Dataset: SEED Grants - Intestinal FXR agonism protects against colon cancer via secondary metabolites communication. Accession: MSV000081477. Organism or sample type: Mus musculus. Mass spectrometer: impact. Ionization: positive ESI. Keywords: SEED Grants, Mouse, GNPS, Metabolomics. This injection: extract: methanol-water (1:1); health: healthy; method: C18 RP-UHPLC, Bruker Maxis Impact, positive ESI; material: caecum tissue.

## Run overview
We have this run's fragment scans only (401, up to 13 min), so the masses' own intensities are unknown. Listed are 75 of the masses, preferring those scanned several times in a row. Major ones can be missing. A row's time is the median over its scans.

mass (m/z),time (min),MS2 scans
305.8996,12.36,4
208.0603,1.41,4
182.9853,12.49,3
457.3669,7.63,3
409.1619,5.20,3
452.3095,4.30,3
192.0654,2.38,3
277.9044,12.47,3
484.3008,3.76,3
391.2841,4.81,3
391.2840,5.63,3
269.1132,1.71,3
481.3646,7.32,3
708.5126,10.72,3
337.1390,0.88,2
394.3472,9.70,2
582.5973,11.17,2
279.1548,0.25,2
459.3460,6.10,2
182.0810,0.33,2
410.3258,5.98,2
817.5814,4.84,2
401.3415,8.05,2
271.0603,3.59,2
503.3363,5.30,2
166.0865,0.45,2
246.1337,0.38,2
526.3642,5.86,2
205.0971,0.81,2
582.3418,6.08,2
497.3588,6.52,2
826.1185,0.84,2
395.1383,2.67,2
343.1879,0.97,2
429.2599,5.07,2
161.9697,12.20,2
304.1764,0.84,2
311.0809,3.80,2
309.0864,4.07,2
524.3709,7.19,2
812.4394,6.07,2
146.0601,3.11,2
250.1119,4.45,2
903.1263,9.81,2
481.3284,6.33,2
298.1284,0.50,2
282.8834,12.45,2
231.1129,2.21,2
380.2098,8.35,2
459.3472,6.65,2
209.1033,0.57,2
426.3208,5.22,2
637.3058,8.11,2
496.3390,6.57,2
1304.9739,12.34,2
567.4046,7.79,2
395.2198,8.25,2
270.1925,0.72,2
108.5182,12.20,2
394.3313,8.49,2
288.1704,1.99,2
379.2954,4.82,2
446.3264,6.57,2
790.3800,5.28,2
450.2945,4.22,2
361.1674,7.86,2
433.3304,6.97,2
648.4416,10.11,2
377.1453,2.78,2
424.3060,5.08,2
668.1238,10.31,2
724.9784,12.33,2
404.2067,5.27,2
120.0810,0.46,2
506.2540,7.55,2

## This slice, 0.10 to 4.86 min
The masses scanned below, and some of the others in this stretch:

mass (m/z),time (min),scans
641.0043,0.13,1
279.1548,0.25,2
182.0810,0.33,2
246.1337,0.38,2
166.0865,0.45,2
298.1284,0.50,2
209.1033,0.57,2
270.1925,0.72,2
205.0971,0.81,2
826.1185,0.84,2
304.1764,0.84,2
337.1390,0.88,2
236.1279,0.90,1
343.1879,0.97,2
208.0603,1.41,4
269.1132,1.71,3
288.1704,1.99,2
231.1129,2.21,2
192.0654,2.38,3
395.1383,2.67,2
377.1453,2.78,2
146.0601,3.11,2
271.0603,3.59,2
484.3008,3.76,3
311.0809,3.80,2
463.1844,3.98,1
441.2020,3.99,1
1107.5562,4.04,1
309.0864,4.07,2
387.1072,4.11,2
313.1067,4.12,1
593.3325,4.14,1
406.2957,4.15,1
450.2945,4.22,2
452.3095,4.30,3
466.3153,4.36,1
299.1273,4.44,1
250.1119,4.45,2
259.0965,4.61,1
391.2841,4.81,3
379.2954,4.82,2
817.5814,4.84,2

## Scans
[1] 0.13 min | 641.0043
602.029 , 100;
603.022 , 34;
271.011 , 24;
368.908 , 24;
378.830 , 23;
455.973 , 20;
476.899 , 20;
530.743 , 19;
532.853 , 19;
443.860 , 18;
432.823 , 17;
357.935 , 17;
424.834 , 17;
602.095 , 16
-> Reads as inorganic or metal-containing ion. Confidence 0.65.

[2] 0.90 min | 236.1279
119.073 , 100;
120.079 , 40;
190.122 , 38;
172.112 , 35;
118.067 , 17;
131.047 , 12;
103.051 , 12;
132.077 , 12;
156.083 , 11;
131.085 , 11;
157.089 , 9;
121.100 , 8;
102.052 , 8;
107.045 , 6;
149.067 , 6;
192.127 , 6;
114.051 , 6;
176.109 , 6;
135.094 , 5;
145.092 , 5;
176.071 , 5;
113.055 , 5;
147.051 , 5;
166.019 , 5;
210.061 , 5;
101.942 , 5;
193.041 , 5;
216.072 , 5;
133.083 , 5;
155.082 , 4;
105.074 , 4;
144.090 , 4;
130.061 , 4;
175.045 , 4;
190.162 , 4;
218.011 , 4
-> Composition C13H18NO3+; not identified further. Confidence 1.00.
Annotated peaks:
190.122 C12H16NO+ loss of CH2O2
176.071 C10H10NO2+ loss of C3H8O
172.112 C12H14N+ loss of CH2O2 + H2O
131.085 C10H11+
119.073 C8H9N+•

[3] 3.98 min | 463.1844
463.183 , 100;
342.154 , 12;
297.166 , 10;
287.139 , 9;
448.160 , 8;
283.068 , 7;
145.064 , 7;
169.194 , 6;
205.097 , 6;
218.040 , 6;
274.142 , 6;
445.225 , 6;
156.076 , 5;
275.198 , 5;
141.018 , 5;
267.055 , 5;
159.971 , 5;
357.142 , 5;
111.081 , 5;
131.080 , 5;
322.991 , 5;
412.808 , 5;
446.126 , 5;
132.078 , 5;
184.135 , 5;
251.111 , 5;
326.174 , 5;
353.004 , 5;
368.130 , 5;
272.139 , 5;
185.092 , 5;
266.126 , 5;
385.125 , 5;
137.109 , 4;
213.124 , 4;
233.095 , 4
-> Composition C24H28N2NaO6+; not identified further. Another ion of the same compound would help confirm this.

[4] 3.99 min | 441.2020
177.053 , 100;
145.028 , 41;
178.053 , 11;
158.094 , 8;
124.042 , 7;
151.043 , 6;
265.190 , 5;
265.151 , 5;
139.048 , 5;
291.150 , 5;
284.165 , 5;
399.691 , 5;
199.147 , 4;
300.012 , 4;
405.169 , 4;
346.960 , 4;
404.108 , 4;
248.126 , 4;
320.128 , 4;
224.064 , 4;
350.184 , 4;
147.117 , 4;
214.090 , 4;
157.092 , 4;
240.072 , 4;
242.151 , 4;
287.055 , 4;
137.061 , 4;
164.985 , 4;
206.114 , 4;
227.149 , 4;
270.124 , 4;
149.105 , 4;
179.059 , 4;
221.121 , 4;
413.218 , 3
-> Composition C24H29N2O6+; not identified further.

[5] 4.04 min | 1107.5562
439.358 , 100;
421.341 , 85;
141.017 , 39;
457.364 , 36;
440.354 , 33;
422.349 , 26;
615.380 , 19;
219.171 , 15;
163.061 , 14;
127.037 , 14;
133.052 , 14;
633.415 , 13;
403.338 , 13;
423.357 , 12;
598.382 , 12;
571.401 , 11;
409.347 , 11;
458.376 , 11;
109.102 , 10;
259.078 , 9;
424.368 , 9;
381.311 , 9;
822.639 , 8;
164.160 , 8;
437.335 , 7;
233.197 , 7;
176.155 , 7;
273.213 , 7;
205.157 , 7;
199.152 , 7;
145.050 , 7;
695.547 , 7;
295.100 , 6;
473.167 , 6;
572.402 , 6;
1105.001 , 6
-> Composition C53H87O24+; not identified further. This scan alone may not settle the call.

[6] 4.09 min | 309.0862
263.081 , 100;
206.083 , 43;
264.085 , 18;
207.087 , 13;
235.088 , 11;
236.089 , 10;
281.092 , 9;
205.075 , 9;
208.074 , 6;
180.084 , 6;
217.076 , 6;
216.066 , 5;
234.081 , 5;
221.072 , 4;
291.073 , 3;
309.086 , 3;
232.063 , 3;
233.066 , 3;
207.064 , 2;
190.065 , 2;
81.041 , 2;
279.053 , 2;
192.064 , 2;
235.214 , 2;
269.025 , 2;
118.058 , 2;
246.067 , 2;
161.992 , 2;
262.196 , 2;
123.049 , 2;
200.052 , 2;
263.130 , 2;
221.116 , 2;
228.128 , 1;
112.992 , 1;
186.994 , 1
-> C17H13N2O4+; most likely C17H12N2O4 as [M+H]+. No structure assigned. This scan alone may not settle the call. Confidence 0.87.
Annotated peaks:
309.086 C17H13N2O4+ (precursor)
281.092 C16H13N2O3+ loss of CO
263.081 C16H11N2O2+ loss of CH2O2
217.076 C15H9N2+ loss of C2H4O4
216.066 C12H10NO3+ loss of C5H3NO
Possible structures for C17H12N2O4 [M+H]+ (probability):
Flazin, O=C(O)c1cc2c([nH]c3ccccc32)c(-c2ccc(CO)o2)n1 (0.38)
Chaetominedione, O=c1[nH]c(O)c2cc3ccccc3nc2c1-c1ccc(CO)o1 (0.07)
none of these (0.55)

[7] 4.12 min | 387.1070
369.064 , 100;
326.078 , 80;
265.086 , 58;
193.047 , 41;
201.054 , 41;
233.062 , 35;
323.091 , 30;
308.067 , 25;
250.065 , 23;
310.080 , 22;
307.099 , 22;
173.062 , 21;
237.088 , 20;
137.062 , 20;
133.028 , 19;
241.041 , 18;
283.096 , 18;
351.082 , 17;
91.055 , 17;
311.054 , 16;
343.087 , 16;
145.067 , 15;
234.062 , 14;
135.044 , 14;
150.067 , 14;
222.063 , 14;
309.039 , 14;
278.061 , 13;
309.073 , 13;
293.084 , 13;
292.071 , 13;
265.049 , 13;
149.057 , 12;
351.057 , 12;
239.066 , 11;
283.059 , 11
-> Composition C20H19O8+; not identified further.

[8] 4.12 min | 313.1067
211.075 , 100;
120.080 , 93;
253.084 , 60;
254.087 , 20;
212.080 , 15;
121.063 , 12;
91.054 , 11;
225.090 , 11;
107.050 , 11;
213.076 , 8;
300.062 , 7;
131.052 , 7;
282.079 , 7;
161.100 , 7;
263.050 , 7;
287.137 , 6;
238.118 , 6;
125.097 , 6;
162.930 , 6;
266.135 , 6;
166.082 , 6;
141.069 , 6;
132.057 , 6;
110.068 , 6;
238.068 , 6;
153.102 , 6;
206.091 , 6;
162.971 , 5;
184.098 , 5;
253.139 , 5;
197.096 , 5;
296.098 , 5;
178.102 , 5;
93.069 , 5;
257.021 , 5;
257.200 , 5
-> Fragments with one fitting formula: 107.050 C7H7O+, 91.054 C7H7+.

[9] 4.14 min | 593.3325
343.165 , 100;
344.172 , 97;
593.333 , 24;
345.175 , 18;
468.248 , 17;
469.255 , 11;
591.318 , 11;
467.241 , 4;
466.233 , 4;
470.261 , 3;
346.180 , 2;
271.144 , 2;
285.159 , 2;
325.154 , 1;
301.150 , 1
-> C33H45N4O6+; most likely C33H44N4O6 as [M+H]+. No structure assigned. Confidence 0.88.
Annotated peaks:
593.333 C33H45N4O6+ (precursor)
469.255 C26H35N3O5+•
468.248 C26H34N3O5+
343.165 C19H23N2O4+
Possible structures for C33H44N4O6 [M+H]+ (probability):
CCC1=C(C)C(=O)NC1CC1=NC(=Cc2[nH]c(CC3NC(=O)C(CC)C3C)c(C)c2CCC(=O)O)C(CCC(=O)O)=C1C (in silico) (0.12)
CCC=C(C)C(Cc1[nH]c(C=C2N=C(CC3NC(=O)C(C)=C3CC)C(C)=C2CCC(=O)O)c(CCC(=O)O)c1C)NC=O (0.04)
none of these (0.84)

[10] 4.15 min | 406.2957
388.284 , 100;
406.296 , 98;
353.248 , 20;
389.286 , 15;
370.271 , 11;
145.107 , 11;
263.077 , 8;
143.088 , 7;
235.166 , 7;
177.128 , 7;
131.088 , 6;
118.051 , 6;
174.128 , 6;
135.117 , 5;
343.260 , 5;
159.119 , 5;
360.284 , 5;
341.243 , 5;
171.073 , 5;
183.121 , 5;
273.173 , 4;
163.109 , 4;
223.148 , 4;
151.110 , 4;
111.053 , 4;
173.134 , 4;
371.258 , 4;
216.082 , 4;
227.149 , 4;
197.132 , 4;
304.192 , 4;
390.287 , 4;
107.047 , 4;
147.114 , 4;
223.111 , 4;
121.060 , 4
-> C24H40NO4+; most likely C24H39NO4 as [M+H]+. No structure assigned. Confidence 0.76.
Annotated peaks:
406.296 C24H40NO4+ (precursor)
388.284 C24H38NO3+ loss of H2O
371.258 C24H35O3+ loss of H2O + NH3
353.248 C24H33O2+ loss of 2 H2O + NH3
223.148 C17H19+
174.128 C12H16N+
135.117 C10H15+
118.051 C4H8NO3+

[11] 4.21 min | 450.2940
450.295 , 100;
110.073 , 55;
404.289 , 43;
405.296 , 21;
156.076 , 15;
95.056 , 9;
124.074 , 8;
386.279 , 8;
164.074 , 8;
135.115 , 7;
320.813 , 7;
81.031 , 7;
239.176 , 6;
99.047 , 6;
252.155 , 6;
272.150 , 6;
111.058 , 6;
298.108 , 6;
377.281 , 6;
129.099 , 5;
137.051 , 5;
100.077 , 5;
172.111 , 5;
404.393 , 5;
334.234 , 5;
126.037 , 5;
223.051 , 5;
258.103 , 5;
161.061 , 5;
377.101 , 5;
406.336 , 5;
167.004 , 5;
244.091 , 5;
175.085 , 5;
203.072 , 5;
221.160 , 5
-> C24H40N3O5+; most likely C24H39N3O5 as [M+H]+. No structure assigned. This scan alone may not settle the call. Confidence 0.71.
Annotated peaks:
450.295 C24H40N3O5+ (precursor)
404.289 C23H38N3O3+ loss of CH2O2
386.279 C23H36N3O2+ loss of CH2O2 + H2O
377.281 C22H37N2O3+ loss of C2H3NO2
334.234 C15H32N3O5+
272.150 C13H22NO5+
252.155 C9H22N3O5+
239.176 C13H23N2O2+
223.051 C13H7N2O2+
156.076 C6H10N3O2+

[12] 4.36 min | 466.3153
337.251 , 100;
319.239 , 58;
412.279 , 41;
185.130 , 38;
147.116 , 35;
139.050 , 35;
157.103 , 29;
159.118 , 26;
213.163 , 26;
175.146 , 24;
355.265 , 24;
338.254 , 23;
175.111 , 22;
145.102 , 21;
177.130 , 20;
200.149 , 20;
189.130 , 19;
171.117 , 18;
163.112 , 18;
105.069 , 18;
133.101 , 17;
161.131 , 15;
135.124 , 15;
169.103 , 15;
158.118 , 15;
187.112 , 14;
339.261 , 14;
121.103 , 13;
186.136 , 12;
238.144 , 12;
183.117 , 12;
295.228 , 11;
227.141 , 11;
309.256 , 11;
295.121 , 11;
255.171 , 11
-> Composition C26H44NO6+; not identified further.

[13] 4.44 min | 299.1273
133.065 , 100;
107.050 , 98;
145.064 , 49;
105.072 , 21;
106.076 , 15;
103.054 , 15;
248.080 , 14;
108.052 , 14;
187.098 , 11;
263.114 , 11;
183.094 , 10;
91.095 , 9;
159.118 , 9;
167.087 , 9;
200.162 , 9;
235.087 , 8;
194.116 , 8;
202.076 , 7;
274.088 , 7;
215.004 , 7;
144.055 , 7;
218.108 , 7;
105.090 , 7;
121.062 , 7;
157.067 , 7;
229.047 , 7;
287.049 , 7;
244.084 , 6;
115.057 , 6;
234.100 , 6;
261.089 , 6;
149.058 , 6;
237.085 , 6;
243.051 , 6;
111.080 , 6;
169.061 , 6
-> Composition C18H19O4+; not identified further. Confidence 1.00.
Annotated peaks:
167.087 C13H11+
145.064 C10H9O+
133.065 C9H9O+
111.080 C7H11O+
107.050 C7H7O+
103.054 C8H7+
Possible structures for C18H18O4 [M+H]+ (probability):
Enterolactone, O=C1OCC(Cc2cccc(O)c2)C1Cc1cccc(O)c1 (0.28)
3,4-bis[(4-hydroxyphenyl)methyl]oxolan-2-one, O=C1OCC(Cc2ccc(O)cc2)C1Cc1ccc(O)cc1 (0.06)
none of these (0.66)

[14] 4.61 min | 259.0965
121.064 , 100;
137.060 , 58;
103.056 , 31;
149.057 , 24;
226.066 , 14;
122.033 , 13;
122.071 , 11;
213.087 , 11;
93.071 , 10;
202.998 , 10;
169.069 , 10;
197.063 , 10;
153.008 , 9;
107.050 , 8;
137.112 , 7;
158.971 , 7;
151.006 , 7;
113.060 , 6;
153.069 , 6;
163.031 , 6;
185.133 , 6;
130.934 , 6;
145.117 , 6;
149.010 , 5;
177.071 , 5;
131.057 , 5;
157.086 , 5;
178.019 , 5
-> Tentatively O-Desmethylangolensin, CC(C(=O)c1ccc(O)cc1O)c1ccc(O)cc1 (C15H14O4, [M+H]+). Confidence 0.58. Likely class: Stilbenes.
Annotated peaks:
177.071 C14H9+
137.060 C8H9O2+
121.064 C8H9O+
113.060 C6H9O2+
Possible structures for C15H14O4 [M+H]+ (probability):
O-Desmethylangolensin, CC(C(=O)c1ccc(O)cc1O)c1ccc(O)cc1 (0.58)
none of these (0.42)

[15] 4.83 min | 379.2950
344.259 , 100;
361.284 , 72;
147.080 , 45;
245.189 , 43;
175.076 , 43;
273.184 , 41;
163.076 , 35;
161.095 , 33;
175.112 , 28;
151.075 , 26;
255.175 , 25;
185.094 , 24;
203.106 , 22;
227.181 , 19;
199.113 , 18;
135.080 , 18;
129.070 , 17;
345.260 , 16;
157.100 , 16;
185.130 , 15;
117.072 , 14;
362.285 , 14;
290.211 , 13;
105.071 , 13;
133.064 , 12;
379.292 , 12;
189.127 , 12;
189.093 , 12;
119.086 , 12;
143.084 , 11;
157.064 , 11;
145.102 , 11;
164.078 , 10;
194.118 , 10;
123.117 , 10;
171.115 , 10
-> Ion formula probably C22H39N2O3+. Confidence 0.54.
Annotated peaks:
379.292 C22H39N2O3+ (precursor)
361.284 C22H37N2O2+ loss of H2O
344.259 C22H34NO2+ loss of H2O + NH3
290.211 C18H28NO2+ loss of C4H11NO
203.106 C13H15O2+
199.113 C14H15O+
194.118 C11H16NO2+
189.127 C13H17O+
175.112 C12H15O+
175.076 C11H11O2+
163.076 C10H11O2+
161.095 C11H13O+
157.100 C12H13+
151.075 C9H11O2+
147.080 C10H11O+
145.102 C11H13+
135.080 C9H11O+
133.064 C9H9O+
129.070 C10H9+
123.117 C9H15+
119.086 C9H11+
105.071 C8H9+

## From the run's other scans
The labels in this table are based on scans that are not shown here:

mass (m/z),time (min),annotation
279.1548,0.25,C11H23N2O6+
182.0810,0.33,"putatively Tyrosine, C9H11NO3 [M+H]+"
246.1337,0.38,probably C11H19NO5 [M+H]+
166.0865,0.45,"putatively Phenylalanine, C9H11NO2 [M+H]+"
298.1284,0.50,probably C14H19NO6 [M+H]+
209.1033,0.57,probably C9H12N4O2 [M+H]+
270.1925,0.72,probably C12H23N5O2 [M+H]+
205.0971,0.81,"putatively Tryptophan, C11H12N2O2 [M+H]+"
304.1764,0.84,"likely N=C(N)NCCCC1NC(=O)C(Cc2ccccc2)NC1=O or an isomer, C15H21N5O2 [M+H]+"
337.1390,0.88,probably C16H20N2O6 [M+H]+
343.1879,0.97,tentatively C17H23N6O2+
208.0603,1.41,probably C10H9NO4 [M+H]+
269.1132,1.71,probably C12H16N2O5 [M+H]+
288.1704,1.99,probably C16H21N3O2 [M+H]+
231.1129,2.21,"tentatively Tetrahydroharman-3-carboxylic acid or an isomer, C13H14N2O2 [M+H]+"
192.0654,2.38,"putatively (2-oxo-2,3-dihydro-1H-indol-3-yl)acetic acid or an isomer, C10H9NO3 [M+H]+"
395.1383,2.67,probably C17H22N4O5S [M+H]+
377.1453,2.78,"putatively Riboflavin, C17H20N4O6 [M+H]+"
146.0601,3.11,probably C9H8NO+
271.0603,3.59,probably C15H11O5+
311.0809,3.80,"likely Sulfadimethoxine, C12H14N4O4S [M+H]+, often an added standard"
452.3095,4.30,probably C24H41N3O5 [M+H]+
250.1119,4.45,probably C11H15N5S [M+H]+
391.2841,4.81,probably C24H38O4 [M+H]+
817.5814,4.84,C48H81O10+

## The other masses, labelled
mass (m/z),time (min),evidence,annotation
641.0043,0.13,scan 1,probably an inorganic or metal-containing ion
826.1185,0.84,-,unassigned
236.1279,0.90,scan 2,C13H18NO3+
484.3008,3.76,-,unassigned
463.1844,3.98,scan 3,probably C24H28N2NaO6+
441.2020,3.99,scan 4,probably C24H29N2O6+
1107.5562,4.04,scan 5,probably C53H87O24+
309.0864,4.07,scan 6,probably C17H12N2O4 [M+H]+
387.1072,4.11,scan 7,probably C20H19O8+
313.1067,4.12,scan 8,unassigned
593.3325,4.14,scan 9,probably C33H44N4O6 [M+H]+
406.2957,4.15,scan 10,probably C24H39NO4 [M+H]+
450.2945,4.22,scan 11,probably C24H39N3O5 [M+H]+
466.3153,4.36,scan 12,probably C26H44NO6+
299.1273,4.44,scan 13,C18H19O4+
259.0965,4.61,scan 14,"tentatively O-Desmethylangolensin, C15H14O4 [M+H]+"
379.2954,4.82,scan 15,tentatively C22H39N2O3+